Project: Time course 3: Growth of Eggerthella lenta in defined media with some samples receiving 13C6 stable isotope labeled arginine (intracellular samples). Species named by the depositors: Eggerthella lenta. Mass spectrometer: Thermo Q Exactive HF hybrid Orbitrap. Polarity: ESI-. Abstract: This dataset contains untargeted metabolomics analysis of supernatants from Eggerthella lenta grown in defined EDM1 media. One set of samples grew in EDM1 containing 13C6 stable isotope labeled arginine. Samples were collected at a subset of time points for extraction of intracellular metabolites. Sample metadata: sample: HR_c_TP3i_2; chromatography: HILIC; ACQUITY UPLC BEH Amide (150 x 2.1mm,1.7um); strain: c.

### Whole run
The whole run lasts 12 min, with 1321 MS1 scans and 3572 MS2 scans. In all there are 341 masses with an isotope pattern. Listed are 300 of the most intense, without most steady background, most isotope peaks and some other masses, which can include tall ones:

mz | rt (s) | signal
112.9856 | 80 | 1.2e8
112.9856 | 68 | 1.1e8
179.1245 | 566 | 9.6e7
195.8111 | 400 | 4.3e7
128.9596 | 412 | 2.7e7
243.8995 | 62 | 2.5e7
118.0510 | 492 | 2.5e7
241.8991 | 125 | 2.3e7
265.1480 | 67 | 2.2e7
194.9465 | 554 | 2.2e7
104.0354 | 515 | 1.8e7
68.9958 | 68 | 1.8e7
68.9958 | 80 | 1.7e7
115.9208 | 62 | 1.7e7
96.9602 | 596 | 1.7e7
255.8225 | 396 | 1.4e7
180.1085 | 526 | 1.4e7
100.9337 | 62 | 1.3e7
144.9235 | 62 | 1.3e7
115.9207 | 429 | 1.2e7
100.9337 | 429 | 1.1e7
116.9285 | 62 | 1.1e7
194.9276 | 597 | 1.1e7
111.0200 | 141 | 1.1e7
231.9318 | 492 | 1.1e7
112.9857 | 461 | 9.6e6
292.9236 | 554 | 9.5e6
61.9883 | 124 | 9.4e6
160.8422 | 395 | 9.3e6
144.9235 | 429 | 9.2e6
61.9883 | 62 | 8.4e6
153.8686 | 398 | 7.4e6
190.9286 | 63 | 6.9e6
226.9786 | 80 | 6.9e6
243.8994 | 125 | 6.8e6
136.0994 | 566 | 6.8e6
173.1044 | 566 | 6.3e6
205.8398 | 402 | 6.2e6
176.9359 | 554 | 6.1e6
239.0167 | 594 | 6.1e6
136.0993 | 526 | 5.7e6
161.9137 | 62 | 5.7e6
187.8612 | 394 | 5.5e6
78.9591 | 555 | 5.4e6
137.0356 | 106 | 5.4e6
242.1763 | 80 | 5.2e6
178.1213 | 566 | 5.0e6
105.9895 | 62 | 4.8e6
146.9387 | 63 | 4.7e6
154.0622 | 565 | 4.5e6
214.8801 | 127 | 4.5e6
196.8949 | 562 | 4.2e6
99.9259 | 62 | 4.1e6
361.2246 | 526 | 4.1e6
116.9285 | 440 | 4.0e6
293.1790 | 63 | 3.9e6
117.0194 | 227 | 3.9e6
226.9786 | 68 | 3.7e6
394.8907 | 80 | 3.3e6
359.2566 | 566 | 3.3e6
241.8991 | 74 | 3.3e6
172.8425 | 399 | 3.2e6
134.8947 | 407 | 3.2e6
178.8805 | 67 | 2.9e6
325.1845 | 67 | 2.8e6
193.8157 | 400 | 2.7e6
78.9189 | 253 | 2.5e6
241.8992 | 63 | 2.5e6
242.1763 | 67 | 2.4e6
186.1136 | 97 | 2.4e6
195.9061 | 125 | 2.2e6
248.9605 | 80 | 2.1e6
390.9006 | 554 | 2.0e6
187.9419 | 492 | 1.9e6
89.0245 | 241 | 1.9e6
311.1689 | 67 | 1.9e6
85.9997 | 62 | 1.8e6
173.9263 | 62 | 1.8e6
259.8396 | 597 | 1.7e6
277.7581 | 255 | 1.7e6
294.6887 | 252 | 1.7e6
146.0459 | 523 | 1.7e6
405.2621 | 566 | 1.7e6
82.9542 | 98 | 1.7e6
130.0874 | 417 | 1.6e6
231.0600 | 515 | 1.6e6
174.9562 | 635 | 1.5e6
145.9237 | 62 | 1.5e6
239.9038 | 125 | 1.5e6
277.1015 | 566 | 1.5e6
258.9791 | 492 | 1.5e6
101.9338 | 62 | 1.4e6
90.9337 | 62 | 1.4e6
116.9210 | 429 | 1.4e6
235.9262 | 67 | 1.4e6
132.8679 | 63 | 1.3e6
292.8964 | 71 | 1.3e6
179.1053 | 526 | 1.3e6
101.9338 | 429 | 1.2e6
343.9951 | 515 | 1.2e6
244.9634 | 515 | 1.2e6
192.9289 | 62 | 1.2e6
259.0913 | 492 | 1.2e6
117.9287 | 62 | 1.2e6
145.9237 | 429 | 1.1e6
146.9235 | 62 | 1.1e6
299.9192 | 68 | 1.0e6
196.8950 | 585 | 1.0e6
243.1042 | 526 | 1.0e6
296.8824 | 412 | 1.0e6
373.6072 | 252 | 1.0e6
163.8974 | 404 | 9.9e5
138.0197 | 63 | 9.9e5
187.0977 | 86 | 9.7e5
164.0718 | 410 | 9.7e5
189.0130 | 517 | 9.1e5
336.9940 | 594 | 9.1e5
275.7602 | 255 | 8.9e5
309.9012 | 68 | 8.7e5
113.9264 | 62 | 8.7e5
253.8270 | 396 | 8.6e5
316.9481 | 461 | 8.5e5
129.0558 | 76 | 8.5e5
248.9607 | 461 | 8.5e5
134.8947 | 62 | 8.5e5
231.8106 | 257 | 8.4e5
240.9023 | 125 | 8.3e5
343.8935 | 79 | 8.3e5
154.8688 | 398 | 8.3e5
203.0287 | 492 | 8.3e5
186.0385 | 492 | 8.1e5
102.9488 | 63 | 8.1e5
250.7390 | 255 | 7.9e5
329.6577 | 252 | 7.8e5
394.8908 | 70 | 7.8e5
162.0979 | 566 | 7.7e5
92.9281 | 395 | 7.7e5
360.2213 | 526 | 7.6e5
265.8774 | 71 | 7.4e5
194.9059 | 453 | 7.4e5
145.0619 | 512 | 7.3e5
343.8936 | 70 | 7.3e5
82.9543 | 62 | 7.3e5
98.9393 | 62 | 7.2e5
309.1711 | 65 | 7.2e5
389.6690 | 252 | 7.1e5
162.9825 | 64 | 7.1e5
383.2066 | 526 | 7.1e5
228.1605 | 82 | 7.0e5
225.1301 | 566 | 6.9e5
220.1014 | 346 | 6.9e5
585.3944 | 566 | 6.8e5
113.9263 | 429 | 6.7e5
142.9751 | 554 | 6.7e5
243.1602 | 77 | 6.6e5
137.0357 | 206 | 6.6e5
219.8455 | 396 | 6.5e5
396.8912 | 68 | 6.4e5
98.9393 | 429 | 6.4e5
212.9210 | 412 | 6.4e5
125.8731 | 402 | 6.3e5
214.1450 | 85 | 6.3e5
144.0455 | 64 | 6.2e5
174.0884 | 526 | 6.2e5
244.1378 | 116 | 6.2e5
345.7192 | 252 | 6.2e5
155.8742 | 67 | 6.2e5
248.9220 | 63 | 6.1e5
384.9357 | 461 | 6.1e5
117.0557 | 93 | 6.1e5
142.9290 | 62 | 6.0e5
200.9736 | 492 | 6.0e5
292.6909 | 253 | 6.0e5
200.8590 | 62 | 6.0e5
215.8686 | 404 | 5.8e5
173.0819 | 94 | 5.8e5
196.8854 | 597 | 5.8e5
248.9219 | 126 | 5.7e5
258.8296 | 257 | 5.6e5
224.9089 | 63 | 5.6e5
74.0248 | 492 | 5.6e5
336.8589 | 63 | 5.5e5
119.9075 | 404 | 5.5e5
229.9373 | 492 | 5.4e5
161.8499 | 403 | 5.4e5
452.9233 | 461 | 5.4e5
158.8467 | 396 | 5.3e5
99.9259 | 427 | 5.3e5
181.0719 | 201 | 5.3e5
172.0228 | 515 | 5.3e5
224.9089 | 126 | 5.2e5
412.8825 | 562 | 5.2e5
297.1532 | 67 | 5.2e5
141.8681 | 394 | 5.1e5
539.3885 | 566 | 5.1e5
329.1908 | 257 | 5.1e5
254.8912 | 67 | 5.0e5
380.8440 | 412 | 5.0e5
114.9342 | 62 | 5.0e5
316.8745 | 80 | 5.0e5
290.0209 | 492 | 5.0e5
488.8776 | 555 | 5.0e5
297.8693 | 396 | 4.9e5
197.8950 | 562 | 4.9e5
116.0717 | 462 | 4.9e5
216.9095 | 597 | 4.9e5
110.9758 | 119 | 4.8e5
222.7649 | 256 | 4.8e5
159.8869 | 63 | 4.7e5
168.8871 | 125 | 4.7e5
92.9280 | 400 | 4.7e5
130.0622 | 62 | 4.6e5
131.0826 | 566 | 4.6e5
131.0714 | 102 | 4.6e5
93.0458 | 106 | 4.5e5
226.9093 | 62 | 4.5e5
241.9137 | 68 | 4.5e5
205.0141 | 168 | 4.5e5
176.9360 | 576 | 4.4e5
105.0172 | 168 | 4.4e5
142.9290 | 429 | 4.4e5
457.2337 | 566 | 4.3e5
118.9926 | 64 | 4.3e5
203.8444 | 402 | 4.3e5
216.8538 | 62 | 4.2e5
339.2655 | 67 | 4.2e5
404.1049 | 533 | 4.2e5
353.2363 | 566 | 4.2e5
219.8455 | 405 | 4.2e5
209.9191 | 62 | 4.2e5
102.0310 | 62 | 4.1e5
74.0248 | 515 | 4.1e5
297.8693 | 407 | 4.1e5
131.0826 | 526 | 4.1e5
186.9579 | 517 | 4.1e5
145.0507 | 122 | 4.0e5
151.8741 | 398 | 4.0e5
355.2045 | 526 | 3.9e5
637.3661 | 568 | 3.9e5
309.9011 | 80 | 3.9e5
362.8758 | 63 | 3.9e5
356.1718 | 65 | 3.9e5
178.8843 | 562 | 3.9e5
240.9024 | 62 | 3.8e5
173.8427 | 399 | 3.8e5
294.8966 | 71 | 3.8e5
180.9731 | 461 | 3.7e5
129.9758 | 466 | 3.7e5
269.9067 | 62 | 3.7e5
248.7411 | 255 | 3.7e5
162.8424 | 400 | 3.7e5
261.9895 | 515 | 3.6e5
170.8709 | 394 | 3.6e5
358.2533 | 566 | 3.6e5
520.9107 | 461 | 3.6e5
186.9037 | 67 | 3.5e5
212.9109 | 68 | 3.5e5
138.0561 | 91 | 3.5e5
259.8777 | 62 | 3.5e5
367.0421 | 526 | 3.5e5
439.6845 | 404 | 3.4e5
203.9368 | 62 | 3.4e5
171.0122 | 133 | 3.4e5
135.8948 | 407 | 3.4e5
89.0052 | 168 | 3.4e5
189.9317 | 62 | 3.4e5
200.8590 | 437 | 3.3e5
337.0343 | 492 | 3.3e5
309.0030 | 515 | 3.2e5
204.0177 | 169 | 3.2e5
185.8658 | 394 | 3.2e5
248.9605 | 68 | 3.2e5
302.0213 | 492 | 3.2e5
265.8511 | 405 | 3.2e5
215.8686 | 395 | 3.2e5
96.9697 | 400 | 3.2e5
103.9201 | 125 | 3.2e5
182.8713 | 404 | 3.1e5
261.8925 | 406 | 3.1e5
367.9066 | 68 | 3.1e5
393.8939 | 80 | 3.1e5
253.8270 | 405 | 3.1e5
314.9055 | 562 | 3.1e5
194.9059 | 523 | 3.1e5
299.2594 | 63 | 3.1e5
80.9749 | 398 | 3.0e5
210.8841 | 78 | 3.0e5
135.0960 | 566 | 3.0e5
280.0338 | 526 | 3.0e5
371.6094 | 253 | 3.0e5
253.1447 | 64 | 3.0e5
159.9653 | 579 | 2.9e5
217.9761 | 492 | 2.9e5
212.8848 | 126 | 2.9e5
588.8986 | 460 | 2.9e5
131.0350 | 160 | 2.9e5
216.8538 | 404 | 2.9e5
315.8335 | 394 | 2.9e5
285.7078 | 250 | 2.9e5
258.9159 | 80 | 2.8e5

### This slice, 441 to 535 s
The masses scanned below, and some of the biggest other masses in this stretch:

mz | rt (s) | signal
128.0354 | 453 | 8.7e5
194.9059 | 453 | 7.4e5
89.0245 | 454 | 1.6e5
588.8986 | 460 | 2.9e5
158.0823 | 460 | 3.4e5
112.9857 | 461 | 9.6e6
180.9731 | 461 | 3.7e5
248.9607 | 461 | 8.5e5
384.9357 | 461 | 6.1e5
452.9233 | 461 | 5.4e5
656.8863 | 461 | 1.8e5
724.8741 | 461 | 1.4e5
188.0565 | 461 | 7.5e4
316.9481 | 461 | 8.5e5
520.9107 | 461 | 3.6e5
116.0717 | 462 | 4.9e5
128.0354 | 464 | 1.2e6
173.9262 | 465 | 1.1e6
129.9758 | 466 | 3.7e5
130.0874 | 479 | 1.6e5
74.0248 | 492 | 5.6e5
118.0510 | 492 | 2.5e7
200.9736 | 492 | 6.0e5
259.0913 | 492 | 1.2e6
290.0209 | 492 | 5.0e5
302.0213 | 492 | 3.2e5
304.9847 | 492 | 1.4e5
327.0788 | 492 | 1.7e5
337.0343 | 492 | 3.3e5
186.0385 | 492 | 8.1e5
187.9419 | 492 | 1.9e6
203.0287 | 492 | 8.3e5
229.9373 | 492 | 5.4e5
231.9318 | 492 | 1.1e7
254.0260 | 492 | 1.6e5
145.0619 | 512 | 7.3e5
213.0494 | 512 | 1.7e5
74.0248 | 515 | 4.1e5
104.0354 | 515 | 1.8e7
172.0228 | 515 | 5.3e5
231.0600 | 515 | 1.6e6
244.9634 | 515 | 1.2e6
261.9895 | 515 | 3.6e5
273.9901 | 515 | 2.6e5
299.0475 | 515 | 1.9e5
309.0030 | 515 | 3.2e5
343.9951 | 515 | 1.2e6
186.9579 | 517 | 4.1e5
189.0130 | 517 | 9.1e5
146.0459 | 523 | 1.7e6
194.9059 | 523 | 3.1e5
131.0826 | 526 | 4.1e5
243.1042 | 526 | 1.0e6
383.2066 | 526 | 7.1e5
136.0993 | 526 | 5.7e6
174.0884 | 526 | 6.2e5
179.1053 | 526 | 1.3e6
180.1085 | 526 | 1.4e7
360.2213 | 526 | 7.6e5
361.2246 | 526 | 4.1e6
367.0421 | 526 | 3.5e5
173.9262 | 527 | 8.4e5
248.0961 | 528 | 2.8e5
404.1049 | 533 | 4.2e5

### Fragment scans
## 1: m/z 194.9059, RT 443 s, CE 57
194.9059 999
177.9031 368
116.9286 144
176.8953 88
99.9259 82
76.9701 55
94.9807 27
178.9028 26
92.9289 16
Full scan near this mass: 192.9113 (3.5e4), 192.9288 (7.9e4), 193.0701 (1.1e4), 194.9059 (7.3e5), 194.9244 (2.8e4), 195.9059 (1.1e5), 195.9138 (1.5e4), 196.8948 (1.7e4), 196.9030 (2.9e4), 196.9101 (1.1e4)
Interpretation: Reads as inorganic or metal-containing ion. Confidence 0.80.

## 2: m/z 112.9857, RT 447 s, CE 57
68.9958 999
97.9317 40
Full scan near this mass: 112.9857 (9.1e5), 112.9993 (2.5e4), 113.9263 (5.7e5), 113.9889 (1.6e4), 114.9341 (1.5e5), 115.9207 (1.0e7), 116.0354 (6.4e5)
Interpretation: Likely Trifluoroacetic acid, O=C(O)C(F)(F)F (C2HF3O2, [M-H]-). Confidence 0.82. Likely class: Carboxylic acids and derivatives.
Ranked candidates for C2HF3O2 [M-H]-: Trifluoroacetic acid, O=C(O)C(F)(F)F 82% | other 18%
Annotated peaks: 68.9958 CF3- (loss of CO2)

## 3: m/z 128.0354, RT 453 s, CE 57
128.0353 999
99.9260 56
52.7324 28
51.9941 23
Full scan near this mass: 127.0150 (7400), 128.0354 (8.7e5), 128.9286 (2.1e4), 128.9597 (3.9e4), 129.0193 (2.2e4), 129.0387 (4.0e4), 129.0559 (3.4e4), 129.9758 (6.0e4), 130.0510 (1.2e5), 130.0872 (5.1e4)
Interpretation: Composition C5H6NO3-; not identified further. A better scan would help confirm this.

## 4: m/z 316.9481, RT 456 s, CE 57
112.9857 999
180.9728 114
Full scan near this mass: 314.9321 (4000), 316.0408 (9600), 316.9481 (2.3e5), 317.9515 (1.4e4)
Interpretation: Probably not a sample metabolite as such: salt cluster ion, C5H5O10Na4-. A better scan would help confirm this. Confidence 0.89.

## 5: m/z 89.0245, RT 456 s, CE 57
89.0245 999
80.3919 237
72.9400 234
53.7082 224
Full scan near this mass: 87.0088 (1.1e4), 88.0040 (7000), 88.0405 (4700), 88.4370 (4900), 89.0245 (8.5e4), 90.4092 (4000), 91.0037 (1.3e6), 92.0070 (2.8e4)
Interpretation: Ion formula probably C3H5O3-. A better scan would help confirm this.

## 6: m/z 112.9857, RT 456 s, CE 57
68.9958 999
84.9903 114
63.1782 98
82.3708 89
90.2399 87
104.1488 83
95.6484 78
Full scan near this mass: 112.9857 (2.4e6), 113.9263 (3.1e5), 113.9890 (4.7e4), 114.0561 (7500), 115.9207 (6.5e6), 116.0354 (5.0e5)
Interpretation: [M-H]- of C2HF3O2; a weak lead is Trifluoroacetic acid, O=C(O)C(F)(F)F or something close to it. Confidence 0.52.
Ranked candidates for C2HF3O2 [M-H]-: Trifluoroacetic acid, O=C(O)C(F)(F)F 48% | other 52%
Annotated peaks: 68.9958 CF3- (loss of CO2) | 84.9903 CF3O- (loss of CO)

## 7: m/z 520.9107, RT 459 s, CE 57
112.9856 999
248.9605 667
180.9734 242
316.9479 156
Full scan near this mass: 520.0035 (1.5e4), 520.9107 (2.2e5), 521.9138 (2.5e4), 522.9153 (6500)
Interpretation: Reads as inorganic or metal-containing ion. Confidence 0.80.

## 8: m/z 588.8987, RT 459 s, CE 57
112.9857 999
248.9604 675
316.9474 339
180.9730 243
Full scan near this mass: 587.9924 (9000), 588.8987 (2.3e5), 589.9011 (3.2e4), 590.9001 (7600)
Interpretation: Reads as inorganic or metal-containing ion. Confidence 0.80.

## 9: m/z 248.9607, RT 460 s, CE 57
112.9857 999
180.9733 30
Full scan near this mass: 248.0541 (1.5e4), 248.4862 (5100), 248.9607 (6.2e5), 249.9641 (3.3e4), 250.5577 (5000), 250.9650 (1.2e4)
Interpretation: This mass peaks at the same time as that of scan 2, and the two masses fit one molecule, C2HF3O2, as [M-H]- there and [2M+Na-2H]- here. From this scan alone: Probably not a sample metabolite as such: salt cluster ion, C4O4F6Na-. Confidence 0.97.

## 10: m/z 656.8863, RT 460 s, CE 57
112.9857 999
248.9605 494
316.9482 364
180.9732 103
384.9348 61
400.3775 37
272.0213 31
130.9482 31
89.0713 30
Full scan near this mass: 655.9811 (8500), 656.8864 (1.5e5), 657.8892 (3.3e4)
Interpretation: Reads as inorganic or metal-containing ion. Confidence 0.80.

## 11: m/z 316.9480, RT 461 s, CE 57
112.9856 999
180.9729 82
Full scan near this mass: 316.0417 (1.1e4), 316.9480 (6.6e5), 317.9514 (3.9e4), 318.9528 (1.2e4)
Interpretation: Probably not a sample metabolite as such: salt cluster ion, C5HO6F6Na2-. Confidence 0.95.

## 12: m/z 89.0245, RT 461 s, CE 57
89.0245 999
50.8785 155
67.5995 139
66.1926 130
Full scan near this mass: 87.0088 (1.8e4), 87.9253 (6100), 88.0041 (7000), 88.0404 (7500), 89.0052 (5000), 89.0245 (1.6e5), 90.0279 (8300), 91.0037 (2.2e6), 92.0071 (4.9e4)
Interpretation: Ion formula probably C3H5O3-. A better scan would help confirm this.

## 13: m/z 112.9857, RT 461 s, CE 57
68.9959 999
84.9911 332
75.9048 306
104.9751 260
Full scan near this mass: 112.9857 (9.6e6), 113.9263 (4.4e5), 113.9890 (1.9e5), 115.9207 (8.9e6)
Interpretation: [M-H]- of C2HF3O2; best candidate, uncertain: Trifluoroacetic acid, O=C(O)C(F)(F)F. Confidence 0.51. Likely class: Carboxylic acids and derivatives.
Ranked candidates for C2HF3O2 [M-H]-: Trifluoroacetic acid, O=C(O)C(F)(F)F 51% | 2,2-difluoro-2-hydroxyacetyl fluoride, O=C(F)C(O)(F)F 15% | other 34%
Annotated peaks: 68.9959 CF3- (loss of CO2) | 84.9911 CF3O- (loss of CO)

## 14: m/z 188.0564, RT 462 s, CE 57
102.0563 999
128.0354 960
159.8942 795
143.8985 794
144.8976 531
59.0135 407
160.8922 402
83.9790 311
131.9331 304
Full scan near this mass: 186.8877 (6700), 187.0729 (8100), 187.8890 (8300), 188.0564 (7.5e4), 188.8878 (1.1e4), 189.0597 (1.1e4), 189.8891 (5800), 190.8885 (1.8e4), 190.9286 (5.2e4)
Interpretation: Composition C7H10NO5-; not identified further. Much of the strong signal is not assigned to this ion.

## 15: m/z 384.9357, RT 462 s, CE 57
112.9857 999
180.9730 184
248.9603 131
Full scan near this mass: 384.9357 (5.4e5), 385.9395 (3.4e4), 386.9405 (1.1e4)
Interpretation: Probably not a sample metabolite as such: salt cluster ion, C6O6F9Na2-. Confidence 0.96.

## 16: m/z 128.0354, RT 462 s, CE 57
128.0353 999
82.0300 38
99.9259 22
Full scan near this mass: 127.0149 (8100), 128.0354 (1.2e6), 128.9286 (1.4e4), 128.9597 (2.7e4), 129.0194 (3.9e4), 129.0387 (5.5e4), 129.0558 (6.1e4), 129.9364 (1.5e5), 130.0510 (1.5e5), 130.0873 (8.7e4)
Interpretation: Composition C5H6NO3-; not identified further. A better scan would help confirm this. Confidence 0.98.
Annotated peaks: 82.0300 C4H4NO- (loss of CH2O2) | 128.0353 C5H6NO3- precursor

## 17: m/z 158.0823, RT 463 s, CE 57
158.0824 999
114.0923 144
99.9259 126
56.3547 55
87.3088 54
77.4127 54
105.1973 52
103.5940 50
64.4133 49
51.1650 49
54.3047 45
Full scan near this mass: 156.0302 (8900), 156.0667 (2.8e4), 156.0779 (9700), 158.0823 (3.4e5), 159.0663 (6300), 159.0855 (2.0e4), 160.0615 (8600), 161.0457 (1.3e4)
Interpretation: Ion C7H12NO3-, likely [M-H]- of C7H13NO3; structure open.

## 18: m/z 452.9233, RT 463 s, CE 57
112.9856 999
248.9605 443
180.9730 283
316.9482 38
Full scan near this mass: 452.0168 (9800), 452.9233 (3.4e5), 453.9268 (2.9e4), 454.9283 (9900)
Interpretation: Reads as inorganic or metal-containing ion. Confidence 0.80.

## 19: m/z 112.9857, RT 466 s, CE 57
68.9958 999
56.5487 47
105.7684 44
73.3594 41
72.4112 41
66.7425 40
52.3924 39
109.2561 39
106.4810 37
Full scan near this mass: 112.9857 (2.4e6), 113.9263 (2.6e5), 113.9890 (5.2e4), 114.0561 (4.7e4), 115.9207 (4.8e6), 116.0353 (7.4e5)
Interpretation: Likely Trifluoroacetic acid, O=C(O)C(F)(F)F (C2HF3O2, [M-H]-). A better scan would help confirm this. Confidence 0.76.
Ranked candidates for C2HF3O2 [M-H]-: Trifluoroacetic acid, O=C(O)C(F)(F)F 76% | other 24%
Annotated peaks: 68.9958 CF3- (loss of CO2)

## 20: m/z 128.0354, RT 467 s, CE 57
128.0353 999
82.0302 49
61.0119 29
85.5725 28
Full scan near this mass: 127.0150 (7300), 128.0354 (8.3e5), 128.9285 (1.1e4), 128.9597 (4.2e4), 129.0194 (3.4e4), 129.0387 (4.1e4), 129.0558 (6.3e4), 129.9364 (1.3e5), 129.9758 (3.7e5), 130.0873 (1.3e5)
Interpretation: Composition C5H6NO3-; not identified further. A better scan would help confirm this.

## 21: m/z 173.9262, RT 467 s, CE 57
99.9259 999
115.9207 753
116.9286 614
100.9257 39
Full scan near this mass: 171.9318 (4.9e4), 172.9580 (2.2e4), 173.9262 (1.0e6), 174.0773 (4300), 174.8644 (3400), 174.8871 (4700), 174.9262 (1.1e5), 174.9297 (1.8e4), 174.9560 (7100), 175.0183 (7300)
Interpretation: Reads as metal adduct ion. Confidence 0.86.

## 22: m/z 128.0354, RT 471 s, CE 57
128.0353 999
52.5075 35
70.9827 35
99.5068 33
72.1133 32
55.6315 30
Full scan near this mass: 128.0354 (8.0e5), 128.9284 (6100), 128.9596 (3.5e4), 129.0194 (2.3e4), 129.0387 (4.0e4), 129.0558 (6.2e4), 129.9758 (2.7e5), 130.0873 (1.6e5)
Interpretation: Composition C5H6NO3-; not identified further. A better scan would help confirm this.

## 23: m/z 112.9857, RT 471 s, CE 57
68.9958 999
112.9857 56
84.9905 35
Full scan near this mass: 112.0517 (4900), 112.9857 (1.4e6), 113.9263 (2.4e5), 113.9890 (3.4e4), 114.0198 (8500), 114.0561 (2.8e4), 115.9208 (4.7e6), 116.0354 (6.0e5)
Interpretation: Likely Trifluoroacetic acid, O=C(O)C(F)(F)F (C2HF3O2, [M-H]-). Confidence 0.81. Likely class: Carboxylic acids and derivatives.
Ranked candidates for C2HF3O2 [M-H]-: Trifluoroacetic acid, O=C(O)C(F)(F)F 81% | other 19%
Annotated peaks: 68.9958 CF3- (loss of CO2) | 112.9857 C2F3O2- precursor

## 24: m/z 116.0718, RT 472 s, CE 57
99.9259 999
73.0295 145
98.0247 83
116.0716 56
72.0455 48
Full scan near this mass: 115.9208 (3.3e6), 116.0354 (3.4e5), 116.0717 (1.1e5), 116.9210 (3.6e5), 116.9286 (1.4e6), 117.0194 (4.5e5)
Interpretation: Ion C5H10NO2-, likely [M-H]- of C5H11NO2; structure open. Much of the strong signal is not assigned to this ion. The spectrum may be mixed.

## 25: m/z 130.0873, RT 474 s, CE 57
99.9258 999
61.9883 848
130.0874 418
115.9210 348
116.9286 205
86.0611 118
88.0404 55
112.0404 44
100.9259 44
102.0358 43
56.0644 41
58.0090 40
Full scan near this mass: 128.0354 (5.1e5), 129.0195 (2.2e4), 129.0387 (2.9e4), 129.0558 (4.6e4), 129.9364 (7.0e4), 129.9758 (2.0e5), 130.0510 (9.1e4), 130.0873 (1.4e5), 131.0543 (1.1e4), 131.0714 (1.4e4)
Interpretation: Ion formula probably C6H12NO2-. Much of the strong signal is not assigned to this ion. The spectrum may be mixed.

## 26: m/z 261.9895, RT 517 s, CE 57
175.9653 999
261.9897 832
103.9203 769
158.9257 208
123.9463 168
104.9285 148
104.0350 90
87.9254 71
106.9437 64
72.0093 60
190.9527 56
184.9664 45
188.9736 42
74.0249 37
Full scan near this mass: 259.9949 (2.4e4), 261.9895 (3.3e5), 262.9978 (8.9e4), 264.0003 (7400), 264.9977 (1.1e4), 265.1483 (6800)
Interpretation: Reads as inorganic or metal-containing ion. Confidence 0.80.

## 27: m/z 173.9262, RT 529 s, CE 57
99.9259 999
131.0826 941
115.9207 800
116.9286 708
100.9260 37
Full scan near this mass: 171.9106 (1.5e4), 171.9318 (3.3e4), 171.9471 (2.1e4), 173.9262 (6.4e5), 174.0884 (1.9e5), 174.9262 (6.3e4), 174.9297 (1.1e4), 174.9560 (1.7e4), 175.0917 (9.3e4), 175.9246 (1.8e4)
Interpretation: Reads as metal adduct ion. Confidence 0.86.

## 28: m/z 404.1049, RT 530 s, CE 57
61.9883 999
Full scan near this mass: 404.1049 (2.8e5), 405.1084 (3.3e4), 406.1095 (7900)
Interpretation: Ion formula probably C12H22NO14-. Confidence 0.58.

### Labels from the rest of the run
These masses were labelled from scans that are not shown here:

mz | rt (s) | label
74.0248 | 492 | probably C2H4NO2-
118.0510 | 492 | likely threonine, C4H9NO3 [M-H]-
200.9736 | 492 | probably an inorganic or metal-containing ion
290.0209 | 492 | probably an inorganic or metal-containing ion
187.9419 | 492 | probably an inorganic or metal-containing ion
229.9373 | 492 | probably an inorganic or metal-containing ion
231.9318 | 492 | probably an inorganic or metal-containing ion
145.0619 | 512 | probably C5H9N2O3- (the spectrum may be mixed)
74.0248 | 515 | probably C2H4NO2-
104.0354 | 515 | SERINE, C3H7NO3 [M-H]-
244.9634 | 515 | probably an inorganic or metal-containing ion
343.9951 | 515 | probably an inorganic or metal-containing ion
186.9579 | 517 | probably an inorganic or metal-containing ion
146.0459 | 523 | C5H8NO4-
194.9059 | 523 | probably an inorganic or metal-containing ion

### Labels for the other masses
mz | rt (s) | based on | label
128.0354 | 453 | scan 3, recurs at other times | probably C5H6NO3- (perhaps background, or a peak's tail)
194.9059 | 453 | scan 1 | probably an inorganic or metal-containing ion
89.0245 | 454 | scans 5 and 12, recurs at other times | tentatively C3H5O3- (perhaps background, or a peak's tail)
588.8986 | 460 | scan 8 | probably an inorganic or metal-containing ion
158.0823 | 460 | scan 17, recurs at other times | probably C7H13NO3 [M-H]- (perhaps background, or a peak's tail)
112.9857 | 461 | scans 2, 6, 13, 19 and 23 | likely Trifluoroacetic acid, C2HF3O2 [M-H]-, usually a lab contaminant
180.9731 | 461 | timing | probably [M-H+HCOONa]- of the molecule that gives 112.9857 (likely Trifluoroacetic acid), usually a lab contaminant
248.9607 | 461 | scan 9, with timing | probably [2M+Na-2H]- of the molecule that gives 112.9857 (likely Trifluoroacetic acid), usually a lab contaminant
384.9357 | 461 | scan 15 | probably a salt cluster ion
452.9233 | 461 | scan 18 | probably an inorganic or metal-containing ion
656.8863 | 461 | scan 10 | probably an inorganic or metal-containing ion
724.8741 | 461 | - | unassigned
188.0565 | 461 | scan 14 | probably C7H10NO5- (the spectrum may be mixed)
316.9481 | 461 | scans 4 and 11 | probably a salt cluster ion
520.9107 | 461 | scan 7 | probably an inorganic or metal-containing ion
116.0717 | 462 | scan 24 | probably C5H11NO2 [M-H]- (the spectrum may be mixed)
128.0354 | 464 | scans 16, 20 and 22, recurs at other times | probably C5H6NO3- (perhaps background, or a peak's tail)
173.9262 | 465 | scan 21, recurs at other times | probably a metal adduct ion (perhaps background, or a peak's tail)
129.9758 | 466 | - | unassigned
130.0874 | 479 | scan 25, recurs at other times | tentatively C6H12NO2- (the spectrum may be mixed) (perhaps background, or a peak's tail)
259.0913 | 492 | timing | probably [2M+Na-2H]- of the molecule that gives 118.0510 (likely threonine)
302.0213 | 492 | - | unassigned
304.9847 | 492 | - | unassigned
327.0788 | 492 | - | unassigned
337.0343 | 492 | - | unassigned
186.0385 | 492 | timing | probably [M-H+HCOONa]- of the molecule that gives 118.0510 (likely threonine)
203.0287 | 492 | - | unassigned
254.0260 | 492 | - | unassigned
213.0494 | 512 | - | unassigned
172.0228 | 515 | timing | probably [M-H+HCOONa]- of the molecule that gives 104.0354 (SERINE)
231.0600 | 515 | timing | probably [2M+Na-2H]- of the molecule that gives 104.0354 (SERINE)
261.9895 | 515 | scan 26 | probably an inorganic or metal-containing ion
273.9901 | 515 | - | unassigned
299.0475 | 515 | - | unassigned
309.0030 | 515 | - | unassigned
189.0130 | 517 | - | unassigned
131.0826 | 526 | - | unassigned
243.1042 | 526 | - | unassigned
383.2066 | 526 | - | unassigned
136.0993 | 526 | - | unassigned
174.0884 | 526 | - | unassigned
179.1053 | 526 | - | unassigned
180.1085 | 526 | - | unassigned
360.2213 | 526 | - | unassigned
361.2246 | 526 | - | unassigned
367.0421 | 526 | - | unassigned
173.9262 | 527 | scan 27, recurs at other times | probably a metal adduct ion (perhaps background, or a peak's tail)
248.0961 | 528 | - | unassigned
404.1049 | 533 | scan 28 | tentatively C12H22NO14-

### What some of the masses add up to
- At 461 s, 3 masses probably come from one molecule, likely Trifluoroacetic acid (C2HF3O2), usually a lab contaminant: 112.9857 [M-H]-, 180.9731 [M-H+HCOONa]- and 248.9607 [2M+Na-2H]-.
- At 492 s, 3 masses probably come from one molecule, likely threonine (C4H9NO3): 118.0510 [M-H]-, 186.0385 [M-H+HCOONa]- and 259.0913 [2M+Na-2H]-.
- At 515 s, 3 masses probably come from one molecule, SERINE (C3H7NO3): 104.0354 [M-H]-, 172.0228 [M-H+HCOONa]- and 231.0600 [2M+Na-2H]-.